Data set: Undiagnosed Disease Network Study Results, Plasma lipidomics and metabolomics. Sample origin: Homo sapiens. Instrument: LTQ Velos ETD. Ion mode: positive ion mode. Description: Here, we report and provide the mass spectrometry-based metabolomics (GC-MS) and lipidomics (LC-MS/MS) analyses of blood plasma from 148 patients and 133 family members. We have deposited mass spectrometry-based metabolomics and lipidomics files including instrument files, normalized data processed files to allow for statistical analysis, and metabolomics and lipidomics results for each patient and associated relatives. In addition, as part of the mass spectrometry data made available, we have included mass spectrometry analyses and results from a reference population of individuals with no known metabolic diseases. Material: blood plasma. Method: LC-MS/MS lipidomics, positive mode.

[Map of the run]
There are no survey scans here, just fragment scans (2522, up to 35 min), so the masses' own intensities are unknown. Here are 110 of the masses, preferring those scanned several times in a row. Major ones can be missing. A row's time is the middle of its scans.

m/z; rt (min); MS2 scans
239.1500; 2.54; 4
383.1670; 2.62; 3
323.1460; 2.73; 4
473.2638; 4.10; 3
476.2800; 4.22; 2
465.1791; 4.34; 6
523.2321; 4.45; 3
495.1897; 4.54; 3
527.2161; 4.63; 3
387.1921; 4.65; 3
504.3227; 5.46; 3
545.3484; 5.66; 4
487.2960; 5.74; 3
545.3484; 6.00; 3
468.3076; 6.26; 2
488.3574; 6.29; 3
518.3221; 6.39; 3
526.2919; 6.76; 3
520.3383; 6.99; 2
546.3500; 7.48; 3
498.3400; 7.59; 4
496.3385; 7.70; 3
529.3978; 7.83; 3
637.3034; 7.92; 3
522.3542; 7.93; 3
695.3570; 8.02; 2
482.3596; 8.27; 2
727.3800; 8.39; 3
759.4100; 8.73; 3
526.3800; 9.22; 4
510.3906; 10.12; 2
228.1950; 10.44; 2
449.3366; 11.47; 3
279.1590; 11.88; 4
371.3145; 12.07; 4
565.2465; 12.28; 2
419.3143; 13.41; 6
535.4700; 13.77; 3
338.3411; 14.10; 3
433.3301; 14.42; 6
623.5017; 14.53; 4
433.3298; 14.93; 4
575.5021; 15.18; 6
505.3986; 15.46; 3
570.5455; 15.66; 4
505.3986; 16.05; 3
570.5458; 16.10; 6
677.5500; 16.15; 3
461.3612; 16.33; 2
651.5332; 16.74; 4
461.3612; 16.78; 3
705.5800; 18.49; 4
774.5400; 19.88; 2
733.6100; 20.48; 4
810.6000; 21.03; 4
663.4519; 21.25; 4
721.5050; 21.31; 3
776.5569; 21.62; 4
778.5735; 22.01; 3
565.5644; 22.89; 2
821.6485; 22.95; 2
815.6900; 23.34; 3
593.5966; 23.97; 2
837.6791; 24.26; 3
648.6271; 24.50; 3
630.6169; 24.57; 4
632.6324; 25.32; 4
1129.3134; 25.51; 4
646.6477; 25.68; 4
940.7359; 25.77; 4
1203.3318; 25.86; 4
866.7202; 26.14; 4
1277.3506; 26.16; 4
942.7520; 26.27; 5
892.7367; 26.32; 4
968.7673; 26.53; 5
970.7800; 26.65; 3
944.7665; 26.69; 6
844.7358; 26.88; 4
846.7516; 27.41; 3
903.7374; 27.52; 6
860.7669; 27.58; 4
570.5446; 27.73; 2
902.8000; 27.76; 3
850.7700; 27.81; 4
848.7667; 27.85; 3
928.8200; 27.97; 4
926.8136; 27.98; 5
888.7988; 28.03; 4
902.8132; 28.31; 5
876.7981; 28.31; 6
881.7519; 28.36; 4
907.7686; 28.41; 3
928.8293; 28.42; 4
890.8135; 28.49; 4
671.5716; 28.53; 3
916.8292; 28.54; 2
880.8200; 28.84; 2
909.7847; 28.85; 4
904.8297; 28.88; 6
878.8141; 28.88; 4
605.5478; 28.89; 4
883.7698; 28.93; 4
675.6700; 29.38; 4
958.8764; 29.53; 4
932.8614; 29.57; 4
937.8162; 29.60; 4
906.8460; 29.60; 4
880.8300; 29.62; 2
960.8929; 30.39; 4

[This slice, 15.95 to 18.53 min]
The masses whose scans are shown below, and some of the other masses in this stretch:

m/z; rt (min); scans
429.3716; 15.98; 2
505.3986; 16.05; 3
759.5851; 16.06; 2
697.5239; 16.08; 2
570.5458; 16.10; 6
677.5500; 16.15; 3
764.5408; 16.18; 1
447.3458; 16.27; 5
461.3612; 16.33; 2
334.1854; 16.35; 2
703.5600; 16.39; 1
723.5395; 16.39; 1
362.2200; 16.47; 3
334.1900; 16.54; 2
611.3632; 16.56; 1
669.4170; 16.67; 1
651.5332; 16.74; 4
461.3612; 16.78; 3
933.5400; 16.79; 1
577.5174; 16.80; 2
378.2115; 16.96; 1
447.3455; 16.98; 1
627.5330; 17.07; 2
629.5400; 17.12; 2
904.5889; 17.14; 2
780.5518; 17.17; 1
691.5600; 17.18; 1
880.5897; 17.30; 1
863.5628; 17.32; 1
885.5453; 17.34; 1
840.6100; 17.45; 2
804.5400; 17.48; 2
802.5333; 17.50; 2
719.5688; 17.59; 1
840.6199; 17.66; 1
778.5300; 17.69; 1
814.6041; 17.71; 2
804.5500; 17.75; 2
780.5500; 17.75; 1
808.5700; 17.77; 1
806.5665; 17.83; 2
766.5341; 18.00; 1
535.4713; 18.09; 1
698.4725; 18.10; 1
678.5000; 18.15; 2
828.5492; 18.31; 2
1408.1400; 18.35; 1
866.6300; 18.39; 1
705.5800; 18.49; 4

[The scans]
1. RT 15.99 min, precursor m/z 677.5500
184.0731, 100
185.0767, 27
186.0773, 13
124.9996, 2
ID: Likely inorganic or metal-containing ion. This scan alone may not settle the call.

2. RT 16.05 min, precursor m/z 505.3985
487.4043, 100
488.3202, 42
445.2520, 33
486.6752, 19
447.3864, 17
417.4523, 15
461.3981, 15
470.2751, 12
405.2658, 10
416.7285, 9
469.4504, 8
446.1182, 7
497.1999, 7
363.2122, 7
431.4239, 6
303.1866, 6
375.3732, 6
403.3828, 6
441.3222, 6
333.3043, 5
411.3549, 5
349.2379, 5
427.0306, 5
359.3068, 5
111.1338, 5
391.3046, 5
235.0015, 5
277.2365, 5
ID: Best ion formula, uncertain: C30H53N2O4+. This scan alone may not settle the call. Some main peaks are unassigned, so the spectrum may be mixed.

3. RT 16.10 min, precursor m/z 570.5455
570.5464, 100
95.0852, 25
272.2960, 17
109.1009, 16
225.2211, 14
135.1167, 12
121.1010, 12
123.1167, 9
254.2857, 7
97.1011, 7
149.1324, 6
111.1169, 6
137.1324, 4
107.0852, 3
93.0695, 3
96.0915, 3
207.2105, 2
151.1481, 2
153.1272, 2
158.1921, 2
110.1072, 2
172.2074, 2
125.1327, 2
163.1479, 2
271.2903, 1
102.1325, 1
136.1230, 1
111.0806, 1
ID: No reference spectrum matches. No confident formula. Fragments with one fitting formula: 163.1479 C12H19+, 153.1272 C10H17O+, 151.1481 C11H19+, 149.1324 C11H17+, 137.1324 C10H17+, 135.1167 C10H15+, 125.1327 C9H17+, 123.1167 C9H15+, 121.1010 C9H13+, 111.1169 C8H15+, 109.1009 C8H13+, 107.0852 C8H11+, 97.1011 C7H13+, 95.0852 C7H11+, 93.0695 C7H9+.

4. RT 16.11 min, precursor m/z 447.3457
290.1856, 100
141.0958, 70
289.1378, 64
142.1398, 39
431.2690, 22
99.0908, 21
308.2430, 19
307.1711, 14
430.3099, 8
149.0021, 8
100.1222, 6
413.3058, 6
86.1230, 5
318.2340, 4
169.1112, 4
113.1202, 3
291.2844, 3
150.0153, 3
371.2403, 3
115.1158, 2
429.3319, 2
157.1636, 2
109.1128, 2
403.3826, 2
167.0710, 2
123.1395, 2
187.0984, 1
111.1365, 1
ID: Best ion formula, uncertain: C28H47O4+. Some main peaks are unassigned, so the spectrum may be mixed.

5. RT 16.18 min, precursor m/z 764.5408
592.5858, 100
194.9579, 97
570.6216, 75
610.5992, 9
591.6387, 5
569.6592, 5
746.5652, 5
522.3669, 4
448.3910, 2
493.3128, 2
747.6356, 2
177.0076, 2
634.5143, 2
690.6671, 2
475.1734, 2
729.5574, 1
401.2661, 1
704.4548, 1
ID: Best ion formula, uncertain: C40H79NO10P+. This scan alone may not settle the call.

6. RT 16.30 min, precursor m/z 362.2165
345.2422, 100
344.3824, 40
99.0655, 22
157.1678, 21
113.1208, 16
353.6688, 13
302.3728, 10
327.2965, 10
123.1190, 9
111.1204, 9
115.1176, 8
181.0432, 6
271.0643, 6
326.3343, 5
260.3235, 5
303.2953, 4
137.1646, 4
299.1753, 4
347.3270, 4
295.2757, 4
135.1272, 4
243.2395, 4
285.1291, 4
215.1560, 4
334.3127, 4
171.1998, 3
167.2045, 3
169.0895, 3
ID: The ion is C17H32NO7+. This scan alone may not settle the call.

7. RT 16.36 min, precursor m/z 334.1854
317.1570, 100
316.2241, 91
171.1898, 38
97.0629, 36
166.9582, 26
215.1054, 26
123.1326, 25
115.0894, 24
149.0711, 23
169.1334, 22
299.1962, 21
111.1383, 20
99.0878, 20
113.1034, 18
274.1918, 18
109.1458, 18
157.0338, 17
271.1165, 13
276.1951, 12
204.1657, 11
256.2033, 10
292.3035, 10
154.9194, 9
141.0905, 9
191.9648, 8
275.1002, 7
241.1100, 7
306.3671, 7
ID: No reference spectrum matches. No confident formula. Fragments with one fitting formula: 169.1334 C9H17N2O+, 141.0905 C8H13O2+.

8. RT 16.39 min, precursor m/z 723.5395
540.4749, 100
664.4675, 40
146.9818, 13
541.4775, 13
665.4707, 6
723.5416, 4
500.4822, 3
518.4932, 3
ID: Tentatively the lipid SM 34:2;O2 (C39H77N2O6P, [M+Na]+).
Assigned peaks: m/z 723.5416 C39H77N2NaO6P+ (precursor); m/z 664.4675 C36H68NNaO6P+ (loss of C3H9N); m/z 146.9818 C2H5NaO4P+

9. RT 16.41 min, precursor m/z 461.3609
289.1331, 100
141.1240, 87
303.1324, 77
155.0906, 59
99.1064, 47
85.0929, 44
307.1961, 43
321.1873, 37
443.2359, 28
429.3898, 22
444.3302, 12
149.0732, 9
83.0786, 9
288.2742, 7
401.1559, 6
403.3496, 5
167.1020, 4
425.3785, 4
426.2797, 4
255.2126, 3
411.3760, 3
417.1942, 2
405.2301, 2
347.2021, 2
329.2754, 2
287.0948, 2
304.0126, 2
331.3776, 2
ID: Best ion formula, uncertain: C29H49O4+. This scan alone may not settle the call. Some main peaks are unassigned, so the spectrum may be mixed.

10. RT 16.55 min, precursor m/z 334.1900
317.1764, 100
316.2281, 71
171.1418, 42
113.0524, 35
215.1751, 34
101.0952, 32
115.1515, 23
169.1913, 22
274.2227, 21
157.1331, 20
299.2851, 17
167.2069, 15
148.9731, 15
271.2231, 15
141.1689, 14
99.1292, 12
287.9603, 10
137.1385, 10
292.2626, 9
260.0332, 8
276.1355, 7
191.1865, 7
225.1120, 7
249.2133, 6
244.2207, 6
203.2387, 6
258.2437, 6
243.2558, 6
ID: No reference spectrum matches. No confident formula. Fragments with one fitting formula: 157.1331 C8H17N2O+.

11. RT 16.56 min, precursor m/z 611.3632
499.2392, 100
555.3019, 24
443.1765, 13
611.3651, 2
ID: Best ion formula, uncertain: C40H52O3P+. Likely class: Benzene and substituted derivatives.
Ranked candidates for C40H51O3P [M+H]+: CC(C)(C)c1ccc(OP(Oc2ccc(-c3ccccc3)cc2)Oc2ccc(C(C)(C)C)cc2C(C)(C)C)c(C(C)(C)C)c1 (in silico) (0.10); something else (0.90)
Assigned peaks: m/z 611.3651 C40H52O3P+ (precursor); m/z 555.3019 C36H44O3P+ (loss of C4H8); m/z 499.2392 C32H36O3P+; m/z 443.1765 C28H28O3P+

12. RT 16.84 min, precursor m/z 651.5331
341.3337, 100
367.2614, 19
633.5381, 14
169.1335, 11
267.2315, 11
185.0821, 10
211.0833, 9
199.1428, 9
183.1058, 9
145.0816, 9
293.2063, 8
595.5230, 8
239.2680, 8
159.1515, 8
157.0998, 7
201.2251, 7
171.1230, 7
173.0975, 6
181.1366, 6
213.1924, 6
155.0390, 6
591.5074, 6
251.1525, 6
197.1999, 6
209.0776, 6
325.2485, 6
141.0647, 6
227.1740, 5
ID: The ion is C43H71O4+. This scan alone may not settle the call.

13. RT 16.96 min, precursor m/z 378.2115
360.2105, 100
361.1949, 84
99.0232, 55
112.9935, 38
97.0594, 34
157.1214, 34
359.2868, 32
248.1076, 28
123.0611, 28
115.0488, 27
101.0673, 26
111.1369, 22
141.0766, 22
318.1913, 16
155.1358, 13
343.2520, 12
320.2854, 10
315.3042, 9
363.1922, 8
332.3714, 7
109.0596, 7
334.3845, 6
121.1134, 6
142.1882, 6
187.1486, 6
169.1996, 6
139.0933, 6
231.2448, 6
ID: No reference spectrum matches. No confident formula. Mass differences fit C2H4O2 to 318.1913. Fragments with one fitting formula: 141.0766 C5H9N4O+.

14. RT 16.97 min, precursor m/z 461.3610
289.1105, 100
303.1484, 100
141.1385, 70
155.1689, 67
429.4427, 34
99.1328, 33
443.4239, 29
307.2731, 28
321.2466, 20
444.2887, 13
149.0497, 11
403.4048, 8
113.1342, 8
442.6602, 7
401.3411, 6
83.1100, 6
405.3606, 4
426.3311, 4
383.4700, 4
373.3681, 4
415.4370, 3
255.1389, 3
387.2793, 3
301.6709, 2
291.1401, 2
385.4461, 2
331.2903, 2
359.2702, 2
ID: Best ion formula, uncertain: C29H49O4+. This scan alone may not settle the call. Some main peaks are unassigned, so the spectrum may be mixed.

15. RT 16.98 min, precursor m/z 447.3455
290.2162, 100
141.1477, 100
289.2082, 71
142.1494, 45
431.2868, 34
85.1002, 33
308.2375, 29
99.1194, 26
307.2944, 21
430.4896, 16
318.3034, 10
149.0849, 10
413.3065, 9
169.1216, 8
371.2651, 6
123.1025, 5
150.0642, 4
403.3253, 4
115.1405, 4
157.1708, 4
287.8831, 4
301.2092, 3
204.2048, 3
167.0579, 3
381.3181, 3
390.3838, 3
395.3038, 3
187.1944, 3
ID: Best ion formula, uncertain: C28H47O4+. Some main peaks are unassigned, so the spectrum may be mixed.

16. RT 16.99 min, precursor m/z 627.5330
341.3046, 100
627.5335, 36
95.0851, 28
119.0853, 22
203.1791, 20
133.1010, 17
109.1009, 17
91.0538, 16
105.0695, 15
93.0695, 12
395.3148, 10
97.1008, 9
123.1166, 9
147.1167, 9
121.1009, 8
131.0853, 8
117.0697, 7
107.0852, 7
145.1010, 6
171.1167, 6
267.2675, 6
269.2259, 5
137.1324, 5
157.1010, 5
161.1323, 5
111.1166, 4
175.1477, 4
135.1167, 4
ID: Best ion formula, uncertain: C41H71O4+.
Assigned peaks: m/z 627.5335 C41H71O4+ (precursor); m/z 395.3148 C24H43O4+; m/z 341.3046 C21H41O3+; m/z 269.2259 C20H29+; m/z 267.2675 C18H35O+; m/z 203.1791 C15H23+; m/z 175.1477 C13H19+; m/z 171.1167 C13H15+; m/z 161.1323 C12H17+; m/z 157.1010 C12H13+; m/z 147.1167 C11H15+; m/z 145.1010 C11H13+; m/z 137.1324 C10H17+; m/z 133.1010 C10H13+; m/z 131.0853 C10H11+; m/z 123.1166 C9H15+; m/z 121.1009 C9H13+; m/z 119.0853 C9H11+; m/z 117.0697 C9H9+; m/z 111.1166 C8H15+; m/z 109.1009 C8H13+; m/z 107.0852 C8H11+; m/z 105.0695 C8H9+; m/z 97.1008 C7H13+; m/z 95.0851 C7H11+; m/z 93.0695 C7H9+; m/z 91.0538 C7H7+

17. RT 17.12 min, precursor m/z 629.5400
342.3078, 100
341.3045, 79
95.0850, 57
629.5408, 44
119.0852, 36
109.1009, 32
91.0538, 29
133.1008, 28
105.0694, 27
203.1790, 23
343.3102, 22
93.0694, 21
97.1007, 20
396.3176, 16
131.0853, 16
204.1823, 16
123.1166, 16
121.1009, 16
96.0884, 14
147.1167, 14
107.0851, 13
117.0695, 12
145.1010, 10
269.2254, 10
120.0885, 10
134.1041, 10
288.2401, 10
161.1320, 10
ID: Best ion formula, uncertain: C41H71O4+. Likely class: Glycerolipids. What was isolated is the M+2 isotope of that ion.

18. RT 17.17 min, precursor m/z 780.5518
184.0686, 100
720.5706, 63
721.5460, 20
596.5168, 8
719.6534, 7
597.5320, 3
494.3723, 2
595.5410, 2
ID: The ion is C44H79NO8P+. Some main peaks are unassigned, so the spectrum may be mixed.

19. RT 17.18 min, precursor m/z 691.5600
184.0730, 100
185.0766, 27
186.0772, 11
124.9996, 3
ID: Likely inorganic or metal-containing ion. This scan alone may not settle the call.

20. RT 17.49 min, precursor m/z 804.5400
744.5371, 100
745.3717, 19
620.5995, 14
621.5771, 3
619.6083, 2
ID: Best ion formula, uncertain: C44H78NNaO8P+. What was isolated is the M+2 isotope of that ion.

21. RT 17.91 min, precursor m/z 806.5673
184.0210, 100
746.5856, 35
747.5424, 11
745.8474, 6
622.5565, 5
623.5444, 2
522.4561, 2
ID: Best ion formula, uncertain: C46H81NO8P+. This scan alone may not settle the call.

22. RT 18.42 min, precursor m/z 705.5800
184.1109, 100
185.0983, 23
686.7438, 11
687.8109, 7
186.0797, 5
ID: Best ion formula, uncertain: C40H82O7P+. This scan alone may not settle the call.

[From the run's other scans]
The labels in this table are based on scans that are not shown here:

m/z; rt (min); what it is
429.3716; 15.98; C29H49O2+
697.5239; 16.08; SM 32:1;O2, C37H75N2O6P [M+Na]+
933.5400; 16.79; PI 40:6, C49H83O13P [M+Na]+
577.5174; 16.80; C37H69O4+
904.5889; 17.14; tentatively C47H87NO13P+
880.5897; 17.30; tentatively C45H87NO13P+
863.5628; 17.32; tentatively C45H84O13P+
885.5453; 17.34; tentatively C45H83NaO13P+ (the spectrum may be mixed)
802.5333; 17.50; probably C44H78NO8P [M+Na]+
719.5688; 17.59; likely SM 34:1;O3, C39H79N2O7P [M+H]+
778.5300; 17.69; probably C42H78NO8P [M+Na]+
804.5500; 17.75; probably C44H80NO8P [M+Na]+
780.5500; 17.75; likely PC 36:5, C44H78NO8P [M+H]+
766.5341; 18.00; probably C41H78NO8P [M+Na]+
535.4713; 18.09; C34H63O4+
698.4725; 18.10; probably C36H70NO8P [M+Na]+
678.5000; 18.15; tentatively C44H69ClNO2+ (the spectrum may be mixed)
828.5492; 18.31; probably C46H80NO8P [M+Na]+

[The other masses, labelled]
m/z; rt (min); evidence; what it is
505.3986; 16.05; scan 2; tentatively C30H53N2O4+ (the spectrum may be mixed)
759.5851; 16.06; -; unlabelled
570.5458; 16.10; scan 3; unlabelled
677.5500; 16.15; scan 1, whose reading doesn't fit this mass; unlabelled
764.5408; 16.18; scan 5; tentatively C40H79NO10P+
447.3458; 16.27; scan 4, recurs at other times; tentatively C28H47O4+ (the spectrum may be mixed) (perhaps background, or a peak's tail)
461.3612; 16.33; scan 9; tentatively C29H49O4+ (the spectrum may be mixed)
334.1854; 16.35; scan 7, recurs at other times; unlabelled (perhaps background, or a peak's tail)
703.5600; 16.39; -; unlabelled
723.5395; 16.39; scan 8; tentatively SM 34:2;O2, C39H77N2O6P [M+Na]+
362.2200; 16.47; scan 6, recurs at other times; probably C17H32NO7+ (perhaps background, or a peak's tail)
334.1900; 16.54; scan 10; unlabelled
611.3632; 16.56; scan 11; tentatively C40H52O3P+
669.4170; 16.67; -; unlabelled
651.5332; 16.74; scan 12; probably C43H71O4+
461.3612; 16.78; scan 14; tentatively C29H49O4+ (the spectrum may be mixed)
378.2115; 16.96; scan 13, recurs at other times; unlabelled (perhaps background, or a peak's tail)
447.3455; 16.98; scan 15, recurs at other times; tentatively C28H47O4+ (the spectrum may be mixed) (perhaps background, or a peak's tail)
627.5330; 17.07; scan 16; tentatively C41H71O4+
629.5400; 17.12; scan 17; perhaps an isotope peak of C41H71O4+
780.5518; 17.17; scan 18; probably C44H79NO8P+ (the spectrum may be mixed)
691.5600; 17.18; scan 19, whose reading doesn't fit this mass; unlabelled
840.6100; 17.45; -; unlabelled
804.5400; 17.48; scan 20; perhaps an isotope peak of C44H78NNaO8P+
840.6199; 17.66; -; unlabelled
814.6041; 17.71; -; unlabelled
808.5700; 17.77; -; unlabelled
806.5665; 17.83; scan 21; tentatively C46H81NO8P+
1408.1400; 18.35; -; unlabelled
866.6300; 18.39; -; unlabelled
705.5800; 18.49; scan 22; tentatively C40H82O7P+